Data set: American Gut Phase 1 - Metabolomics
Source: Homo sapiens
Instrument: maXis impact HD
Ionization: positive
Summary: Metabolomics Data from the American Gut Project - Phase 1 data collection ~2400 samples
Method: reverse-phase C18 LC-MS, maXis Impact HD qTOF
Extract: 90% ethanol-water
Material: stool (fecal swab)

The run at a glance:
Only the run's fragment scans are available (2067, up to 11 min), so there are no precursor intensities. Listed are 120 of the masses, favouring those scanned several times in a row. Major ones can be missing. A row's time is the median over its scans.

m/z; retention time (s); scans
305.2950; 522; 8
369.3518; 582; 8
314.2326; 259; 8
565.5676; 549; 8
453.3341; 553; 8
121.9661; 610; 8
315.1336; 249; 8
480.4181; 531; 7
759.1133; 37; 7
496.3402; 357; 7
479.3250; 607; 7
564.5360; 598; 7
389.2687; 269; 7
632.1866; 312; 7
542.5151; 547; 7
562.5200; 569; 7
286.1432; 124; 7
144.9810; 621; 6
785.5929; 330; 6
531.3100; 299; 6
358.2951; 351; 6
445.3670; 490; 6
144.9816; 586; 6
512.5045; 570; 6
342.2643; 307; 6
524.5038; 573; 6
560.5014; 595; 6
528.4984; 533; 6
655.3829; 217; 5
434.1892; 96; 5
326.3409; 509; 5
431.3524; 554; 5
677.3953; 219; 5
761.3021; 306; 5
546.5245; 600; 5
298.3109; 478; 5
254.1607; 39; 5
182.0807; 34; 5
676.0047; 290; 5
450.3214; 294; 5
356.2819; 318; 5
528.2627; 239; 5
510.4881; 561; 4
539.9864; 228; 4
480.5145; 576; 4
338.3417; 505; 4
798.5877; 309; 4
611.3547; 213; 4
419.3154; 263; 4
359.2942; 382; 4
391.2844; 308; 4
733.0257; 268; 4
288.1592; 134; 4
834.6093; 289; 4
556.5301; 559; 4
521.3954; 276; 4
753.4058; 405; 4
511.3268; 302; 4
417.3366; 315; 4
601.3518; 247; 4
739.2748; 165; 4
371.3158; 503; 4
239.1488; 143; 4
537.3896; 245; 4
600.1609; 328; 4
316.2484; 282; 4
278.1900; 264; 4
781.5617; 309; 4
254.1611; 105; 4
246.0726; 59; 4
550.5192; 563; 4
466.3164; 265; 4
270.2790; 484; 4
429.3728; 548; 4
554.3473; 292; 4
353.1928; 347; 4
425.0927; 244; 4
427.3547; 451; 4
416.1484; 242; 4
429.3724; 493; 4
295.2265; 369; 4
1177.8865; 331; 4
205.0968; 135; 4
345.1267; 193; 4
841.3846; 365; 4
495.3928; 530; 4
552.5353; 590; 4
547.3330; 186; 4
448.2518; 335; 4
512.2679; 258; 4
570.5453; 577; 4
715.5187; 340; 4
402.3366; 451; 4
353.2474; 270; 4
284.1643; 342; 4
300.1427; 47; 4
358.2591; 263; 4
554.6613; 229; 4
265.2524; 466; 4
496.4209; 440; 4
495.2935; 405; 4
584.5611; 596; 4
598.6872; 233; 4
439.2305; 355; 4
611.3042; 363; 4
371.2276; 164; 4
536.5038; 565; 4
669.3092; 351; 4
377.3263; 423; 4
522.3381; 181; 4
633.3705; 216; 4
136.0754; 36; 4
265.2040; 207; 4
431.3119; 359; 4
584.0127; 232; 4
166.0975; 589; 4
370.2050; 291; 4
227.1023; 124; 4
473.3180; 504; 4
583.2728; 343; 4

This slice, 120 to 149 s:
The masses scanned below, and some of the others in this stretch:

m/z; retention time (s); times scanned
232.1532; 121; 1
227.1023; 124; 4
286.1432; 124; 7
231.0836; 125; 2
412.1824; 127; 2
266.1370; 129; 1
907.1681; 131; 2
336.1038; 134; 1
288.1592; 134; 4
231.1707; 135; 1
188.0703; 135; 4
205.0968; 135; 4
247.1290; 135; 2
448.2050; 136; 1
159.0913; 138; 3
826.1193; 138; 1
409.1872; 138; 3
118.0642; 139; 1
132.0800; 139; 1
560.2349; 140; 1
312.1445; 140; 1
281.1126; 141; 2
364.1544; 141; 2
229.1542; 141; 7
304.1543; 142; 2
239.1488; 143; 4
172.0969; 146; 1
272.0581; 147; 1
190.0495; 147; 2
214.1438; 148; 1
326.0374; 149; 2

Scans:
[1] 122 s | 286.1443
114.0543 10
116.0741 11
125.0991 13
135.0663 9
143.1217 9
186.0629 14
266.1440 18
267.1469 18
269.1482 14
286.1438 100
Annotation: Best ion formula, uncertain: C17H20NO3+. A better scan would help confirm this.

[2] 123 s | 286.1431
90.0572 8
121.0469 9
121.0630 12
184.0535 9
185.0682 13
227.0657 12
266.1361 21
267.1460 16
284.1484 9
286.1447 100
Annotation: Losses from the precursor: HF to 266.1361. Formula: undetermined. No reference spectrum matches.

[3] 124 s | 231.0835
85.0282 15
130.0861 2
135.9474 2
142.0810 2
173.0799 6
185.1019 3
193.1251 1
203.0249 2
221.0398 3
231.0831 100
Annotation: Likely formula C8H16O6 ([M+Na]+, ion C8H16NaO6+). Another ion of the same compound would help confirm this. Estimated probability 0.76.
Fragment ions:
231.0831 precursor
173.0799 C8H13O4+
85.0282 C4H5O2+

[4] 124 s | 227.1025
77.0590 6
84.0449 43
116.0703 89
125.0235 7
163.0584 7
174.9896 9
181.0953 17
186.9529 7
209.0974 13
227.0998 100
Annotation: Losses from the precursor: CH2O2 to 181.0953. By mass alone: 116.0703 C5H10NO2+, 77.0590 C3H9O2+. Formula: undetermined. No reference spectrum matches.

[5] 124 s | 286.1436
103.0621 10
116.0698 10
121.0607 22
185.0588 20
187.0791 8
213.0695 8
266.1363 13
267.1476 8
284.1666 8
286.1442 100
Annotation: The ion is C17H20NO3+.

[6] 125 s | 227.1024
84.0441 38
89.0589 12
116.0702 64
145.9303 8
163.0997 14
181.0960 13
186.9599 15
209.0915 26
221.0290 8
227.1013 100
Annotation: Likely formula C10H14N2O4 ([M+H]+, ion C10H15N2O4+). Estimated probability 0.80. Likely class: Carboxylic acids and derivatives.
Fragment ions:
227.1013 precursor
209.0915 C10H13N2O3+
181.0960 C9H13N2O2+
116.0702 C5H10NO2+
89.0589 C4H9O2+
84.0441 C4H6NO+

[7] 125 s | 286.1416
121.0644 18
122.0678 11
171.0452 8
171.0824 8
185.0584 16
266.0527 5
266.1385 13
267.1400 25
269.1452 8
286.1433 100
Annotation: By mass alone: 121.0644 C8H9O+. Formula: undetermined. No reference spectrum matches.

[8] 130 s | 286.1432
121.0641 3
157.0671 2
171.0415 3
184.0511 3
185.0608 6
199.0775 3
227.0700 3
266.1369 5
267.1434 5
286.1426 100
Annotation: The ion is C17H20NO3+. A better scan would help confirm this.

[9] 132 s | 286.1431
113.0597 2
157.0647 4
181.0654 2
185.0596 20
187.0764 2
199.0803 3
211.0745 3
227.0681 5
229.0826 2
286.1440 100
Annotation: The ion is C17H20NO3+. Estimated probability 0.93. Likely class: Morphinans.
Fragment ions:
286.1440 precursor
211.0745 C14H11O2+
185.0596 C12H9O2+
157.0647 C11H9O+
113.0597 C6H9O2+

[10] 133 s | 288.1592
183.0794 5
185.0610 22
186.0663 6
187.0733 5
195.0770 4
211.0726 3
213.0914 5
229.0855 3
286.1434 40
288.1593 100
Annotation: The ion is C17H22NO3+.

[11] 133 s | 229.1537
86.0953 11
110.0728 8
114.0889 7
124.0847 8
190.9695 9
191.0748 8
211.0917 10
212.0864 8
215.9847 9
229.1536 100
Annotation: The ion is C11H21N2O3+. A better scan would help confirm this.

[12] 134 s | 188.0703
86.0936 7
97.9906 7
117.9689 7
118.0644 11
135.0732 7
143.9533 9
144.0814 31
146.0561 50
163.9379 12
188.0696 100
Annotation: The ion is C11H10NO2+.

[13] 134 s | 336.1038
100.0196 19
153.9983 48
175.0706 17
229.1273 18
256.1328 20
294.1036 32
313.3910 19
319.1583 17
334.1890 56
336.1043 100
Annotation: Formula: undetermined. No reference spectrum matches.

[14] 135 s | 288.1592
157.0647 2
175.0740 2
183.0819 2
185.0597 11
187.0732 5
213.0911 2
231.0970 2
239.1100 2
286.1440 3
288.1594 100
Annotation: [M+H]+ of C17H21NO3; a weak lead is Dihydromorphine, CN1CCC23c4c5ccc(O)c4OC2C(O)CCC3C1C5 or something close to it. Estimated probability 0.52. Likely class: Morphinans.
Fragment ions:
288.1594 precursor
213.0911 C14H13O2+
185.0597 C12H9O2+
175.0740 C11H11O2+
157.0647 C11H9O+
Candidates for C17H21NO3 [M+H]+, with the chance of each:
0.34 Dihydromorphine, CN1CCC23c4c5ccc(O)c4OC2C(O)CCC3C1C5
0.10 CN1CCC23CC(O)CCC2C1Cc1c3cc(O)c2c1O2
0.09 CN1CCC23c4c5cc(O)cc4OC2C(O)CCC3C1C5
0.07 CN1CCC23c4c5ccc(O)c4OC2CCC(O)C3C1C5
0.40 not listed

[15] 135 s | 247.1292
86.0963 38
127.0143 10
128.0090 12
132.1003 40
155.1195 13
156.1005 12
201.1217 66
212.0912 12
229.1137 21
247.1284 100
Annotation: Likely formula C10H18N2O5 ([M+H]+, ion C10H19N2O5+). Estimated probability 0.80. Likely class: Carboxylic acids and derivatives.
Fragment ions:
247.1284 precursor
212.0912 C10H14NO4+
201.1217 C9H17N2O3+
156.1005 C8H14NO2+
128.0090 C5H4O4+•
127.0143 C4H3N2O3+
86.0963 C5H12N+
Candidates for C10H18N2O5 [M+H]+, with the chance of each:
0.06 aspartylleucine, CC(C)CC(NC(=O)C(N)CC(=O)O)C(=O)O
0.06 Asp-Ile, CCC(C)C(NC(=O)C(N)CC(=O)O)C(=O)O
0.88 not listed

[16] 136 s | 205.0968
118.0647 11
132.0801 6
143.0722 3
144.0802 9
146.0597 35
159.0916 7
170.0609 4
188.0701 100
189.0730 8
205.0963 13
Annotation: [M+H]+ of Tryptophan (C11H12N2O2); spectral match. NC(Cc1c[nH]c2ccccc12)C(=O)O The spectrum does not separate it from O=C(O)CNCc1c[nH]c2ccccc12. Class: Organoheterocyclic compounds > Indoles and derivatives.
Fragment ions:
205.0963 precursor
188.0701 C11H10NO2+
159.0916 C10H11N2+
146.0597 C9H8NO+
144.0802 C10H10N+
132.0801 C9H10N+
118.0647 C8H8N+

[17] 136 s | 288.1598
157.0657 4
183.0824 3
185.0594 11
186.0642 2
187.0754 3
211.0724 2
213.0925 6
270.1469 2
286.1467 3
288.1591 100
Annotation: [M+H]+ of C17H21NO3; a weak lead is Dihydromorphine, CN1CCC23c4c5ccc(O)c4OC2C(O)CCC3C1C5 or something close to it.

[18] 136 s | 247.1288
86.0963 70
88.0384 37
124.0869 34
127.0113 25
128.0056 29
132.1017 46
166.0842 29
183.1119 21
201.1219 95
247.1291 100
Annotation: Likely formula C10H18N2O5 ([M+H]+, ion C10H19N2O5+). Estimated probability 0.77. Likely class: Carboxylic acids and derivatives.
Fragment ions:
247.1291 precursor
201.1219 C9H17N2O3+
183.1119 C9H15N2O2+
132.1017 C6H14NO2+
88.0384 C3H6NO2+
86.0963 C5H12N+
Candidates for C10H18N2O5 [M+H]+, with the chance of each:
0.08 aspartylleucine, CC(C)CC(NC(=O)C(N)CC(=O)O)C(=O)O
0.07 Leu-Asp, CC(C)CC(N)C(=O)NC(CC(=O)O)C(=O)O
0.05 Asp-Ile, CCC(C)C(NC(=O)C(N)CC(=O)O)C(=O)O
0.04 beta-Aspartylleucine, CC(C)CC(NC(=O)CC(N)C(=O)O)C(=O)O
0.76 not listed

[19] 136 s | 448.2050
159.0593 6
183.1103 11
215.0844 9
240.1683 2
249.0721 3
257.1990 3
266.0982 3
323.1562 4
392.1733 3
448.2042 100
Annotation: Formula: undetermined. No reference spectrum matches.

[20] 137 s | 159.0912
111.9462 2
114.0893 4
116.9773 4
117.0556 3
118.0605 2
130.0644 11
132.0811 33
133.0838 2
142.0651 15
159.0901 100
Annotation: Best ion formula, uncertain: C10H11N2+. A better scan would help confirm this. Estimated probability 0.80.
Fragment ions:
159.0901 precursor
142.0651 C10H8N+
132.0811 C9H10N+
130.0644 C9H8N+

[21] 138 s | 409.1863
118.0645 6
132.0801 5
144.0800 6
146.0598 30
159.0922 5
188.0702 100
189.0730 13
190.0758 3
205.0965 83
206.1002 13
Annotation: Comes out with scan 16, and the two masses fit one molecule, C11H12N2O2, as [M+H]+ there and [2M+H]+ here. That would make the ion C22H25N4O4+.
Fragment ions:
205.0965 C11H13N2O2+
188.0702 C11H10NO2+
146.0598 C9H8NO+
144.0800 C10H10N+
132.0801 C9H10N+
118.0645 C8H8N+

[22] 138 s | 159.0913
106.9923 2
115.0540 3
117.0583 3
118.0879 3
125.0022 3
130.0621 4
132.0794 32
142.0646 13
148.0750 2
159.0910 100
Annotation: Likely formula C10H10N2 ([M+H]+, ion C10H11N2+). A better scan would help confirm this. Estimated probability 0.73.
Fragment ions:
159.0910 precursor
142.0646 C10H8N+
132.0794 C9H10N+
115.0540 C9H7+
Candidates for C10H10N2 [M+H]+, with the chance of each:
0.12 1,2,3,4-tetrahydropyrrolo[2,3-b]indole, c1ccc2c3c([nH]c2c1)NCC3
0.88 not listed

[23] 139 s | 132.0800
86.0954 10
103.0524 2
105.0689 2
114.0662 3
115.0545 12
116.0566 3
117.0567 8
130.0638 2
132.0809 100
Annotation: Losses from the precursor: HCN to 105.0689. By mass alone: 105.0689 C8H9+. Formula: undetermined. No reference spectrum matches.

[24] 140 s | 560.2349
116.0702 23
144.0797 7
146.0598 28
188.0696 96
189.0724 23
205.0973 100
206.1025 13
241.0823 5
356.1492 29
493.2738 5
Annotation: By mass alone: 144.0797 C10H10N+, 116.0702 C5H10NO2+. Formula: undetermined. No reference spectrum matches.

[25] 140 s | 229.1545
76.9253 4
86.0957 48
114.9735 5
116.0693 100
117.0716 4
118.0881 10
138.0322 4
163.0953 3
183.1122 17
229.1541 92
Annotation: Likely formula C11H20N2O3 ([M+H]+, ion C11H21N2O3+). Estimated probability 0.90. Likely class: Carboxylic acids and derivatives. A better scan would help confirm this.
Fragment ions:
229.1541 precursor
183.1122 C9H15N2O2+
116.0693 C5H10NO2+
86.0957 C5H12N+

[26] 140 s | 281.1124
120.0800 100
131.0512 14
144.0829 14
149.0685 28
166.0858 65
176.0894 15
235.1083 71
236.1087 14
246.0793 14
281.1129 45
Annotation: [M+H]+ of C13H16N2O5; a weak lead is Asp-Phe, NC(CC(=O)O)C(=O)NC(Cc1ccccc1)C(=O)O or something close to it. Estimated probability 0.56. Likely class: Carboxylic acids and derivatives.
Fragment ions:
281.1129 precursor
166.0858 C9H12NO2+
120.0800 C8H10N+
Candidates for C13H16N2O5 [M+H]+, with the chance of each:
0.26 Asp-Phe, NC(CC(=O)O)C(=O)NC(Cc1ccccc1)C(=O)O
0.04 H-phe-asp-oh, NC(Cc1ccccc1)C(=O)NC(CC(=O)O)C(=O)O
0.70 not listed

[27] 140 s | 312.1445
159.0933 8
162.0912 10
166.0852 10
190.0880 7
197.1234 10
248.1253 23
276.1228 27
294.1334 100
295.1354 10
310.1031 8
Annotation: Best ion formula, uncertain: C15H22NO6+. Estimated probability 0.57.
Fragment ions:
294.1334 C15H20NO5+
276.1228 C15H18NO4+
166.0852 C9H12NO2+
162.0912 C10H12NO+

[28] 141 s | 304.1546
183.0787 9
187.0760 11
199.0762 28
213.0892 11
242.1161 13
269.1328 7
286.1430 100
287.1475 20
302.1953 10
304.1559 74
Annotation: Losses from the precursor: H2O to 286.1430. Candidate ion formulas, none certain: C17H22NO4+ 0.87. Top candidate: [M+H]+ of C17H21NO4. Assuming C17H22NO4+: assigned product ions: 286.1430 C17H20NO3+, 242.1161 C15H16NO2+, 213.0892 C14H13O2+. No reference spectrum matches.

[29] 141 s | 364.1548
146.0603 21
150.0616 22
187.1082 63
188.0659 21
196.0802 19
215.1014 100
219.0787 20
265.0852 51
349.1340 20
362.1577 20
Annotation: Formula: undetermined. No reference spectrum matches.

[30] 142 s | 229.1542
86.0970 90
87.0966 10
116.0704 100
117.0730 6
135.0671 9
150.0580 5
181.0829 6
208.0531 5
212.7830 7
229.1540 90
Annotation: Likely formula C11H20N2O3 ([M+H]+, ion C11H21N2O3+). Estimated probability 0.89. Likely class: Carboxylic acids and derivatives. A better scan would help confirm this.
Fragment ions:
229.1540 precursor
116.0704 C5H10NO2+
86.0970 C5H12N+

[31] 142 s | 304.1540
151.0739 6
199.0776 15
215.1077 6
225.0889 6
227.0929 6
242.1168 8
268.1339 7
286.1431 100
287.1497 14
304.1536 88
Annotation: Likely formula C17H21NO4 ([M+H]+, ion C17H22NO4+). A better scan would help confirm this. Estimated probability 0.89.
Fragment ions:
304.1536 precursor
287.1497 C17H21NO3+•
286.1431 C17H20NO3+
242.1168 C15H16NO2+
151.0739 C9H11O2+
Candidates for C17H21NO4 [M+H]+, with the chance of each:
0.41 Hydromorphinol, CN1CCC23c4c5ccc(O)c4OC2C(O)CCC3(O)C1C5
0.06 COc1ccc2c(c1O)C13CCNC(C2)C1(O)CCC(=O)C3
0.06 nor-6-Oxycodol, COc1ccc2c3c1OC1C(O)CCC4(O)C(C2)NCCC314
0.47 not listed

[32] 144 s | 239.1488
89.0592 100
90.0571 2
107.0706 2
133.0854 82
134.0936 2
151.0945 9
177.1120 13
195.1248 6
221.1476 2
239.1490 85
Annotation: [M+H]+ of C10H22O6; probably pentaethylene glycol, OCCOCCOCCOCCOCCO or a near isomer. Estimated probability 0.81. Likely class: Organooxygen compounds.
Fragment ions:
239.1490 precursor
177.1120 C8H17O4+
133.0854 C6H13O3+
89.0592 C4H9O2+
Candidates for C10H22O6 [M+H]+, with the chance of each:
0.45 pentaethylene glycol, OCCOCCOCCOCCOCCO
0.55 not listed

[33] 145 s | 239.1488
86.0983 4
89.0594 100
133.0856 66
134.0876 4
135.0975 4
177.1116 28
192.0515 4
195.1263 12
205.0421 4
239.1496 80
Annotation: Candidate ion formulas, none certain: C10H23O6+ 0.57. Top candidate: [M+H]+ of C10H22O6. Assuming C10H23O6+: fragments: 177.1116 C8H17O4+, 133.0856 C6H13O3+, 89.0594 C4H9O2+. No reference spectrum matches.

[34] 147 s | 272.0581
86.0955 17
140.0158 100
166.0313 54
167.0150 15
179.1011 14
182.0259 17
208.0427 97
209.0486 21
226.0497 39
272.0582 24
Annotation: Likely formula C11H13NO5S ([M+H]+, ion C11H14NO5S+). A better scan would help confirm this. Estimated probability 0.86.
Fragment ions:
272.0582 precursor
208.0427 C10H10NO2S+
182.0259 C8H8NO2S+
167.0150 C8H7O2S+
166.0313 C8H8NOS+
140.0158 C6H6NOS+
Candidates for C11H13NO5S [M+H]+, with the chance of each:
0.18 CC(=O)Nc1ccc(O)c(SCC(O)C(=O)O)c1 (in silico)
0.82 not listed

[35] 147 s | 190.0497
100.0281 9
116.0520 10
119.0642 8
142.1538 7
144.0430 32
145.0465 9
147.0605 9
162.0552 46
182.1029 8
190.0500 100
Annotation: The ion is C10H8NO3+. A better scan would help confirm this.

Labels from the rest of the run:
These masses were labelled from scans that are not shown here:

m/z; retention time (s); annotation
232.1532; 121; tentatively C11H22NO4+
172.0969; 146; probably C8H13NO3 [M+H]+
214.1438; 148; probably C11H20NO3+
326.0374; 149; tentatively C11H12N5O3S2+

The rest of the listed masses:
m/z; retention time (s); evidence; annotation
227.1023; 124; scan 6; probably C10H14N2O4 [M+H]+
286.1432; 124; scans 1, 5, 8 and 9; tentatively C17H20NO3+
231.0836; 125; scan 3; probably C8H16O6 [M+Na]+
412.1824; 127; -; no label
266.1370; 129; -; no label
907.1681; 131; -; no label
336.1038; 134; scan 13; no label
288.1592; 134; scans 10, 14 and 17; tentatively Dihydromorphine or an isomer, C17H21NO3 [M+H]+
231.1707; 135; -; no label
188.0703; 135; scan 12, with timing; probably [M+H-NH3]+ of the molecule that gives 205.0968 (putatively Tryptophan or an isomer)
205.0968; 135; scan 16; putatively Tryptophan or an isomer, C11H12N2O2 [M+H]+
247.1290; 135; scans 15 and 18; probably C10H18N2O5 [M+H]+
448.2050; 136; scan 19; no label
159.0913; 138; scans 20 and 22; probably C10H10N2 [M+H]+
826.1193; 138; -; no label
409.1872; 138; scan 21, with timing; probably [2M+H]+ of the molecule that gives 205.0968 (putatively Tryptophan or an isomer)
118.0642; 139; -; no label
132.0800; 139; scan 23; no label
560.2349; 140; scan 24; no label
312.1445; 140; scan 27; tentatively C15H22NO6+
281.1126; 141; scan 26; tentatively Asp-Phe or an isomer, C13H16N2O5 [M+H]+
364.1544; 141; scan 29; no label
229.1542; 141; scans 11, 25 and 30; probably C11H20N2O3 [M+H]+
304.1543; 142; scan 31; probably C17H21NO4 [M+H]+
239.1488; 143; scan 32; likely pentaethylene glycol or an isomer, C10H22O6 [M+H]+, usually a lab contaminant
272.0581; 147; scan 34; probably C11H13NO5S [M+H]+
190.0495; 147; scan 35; probably C10H8NO3+

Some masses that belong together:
- At 135 s, 3 masses probably come from one molecule, putatively Tryptophan or an isomer (C11H12N2O2): 205.0968 [M+H]+, 409.1872 [2M+H]+ and 188.0703 [M+H-NH3]+.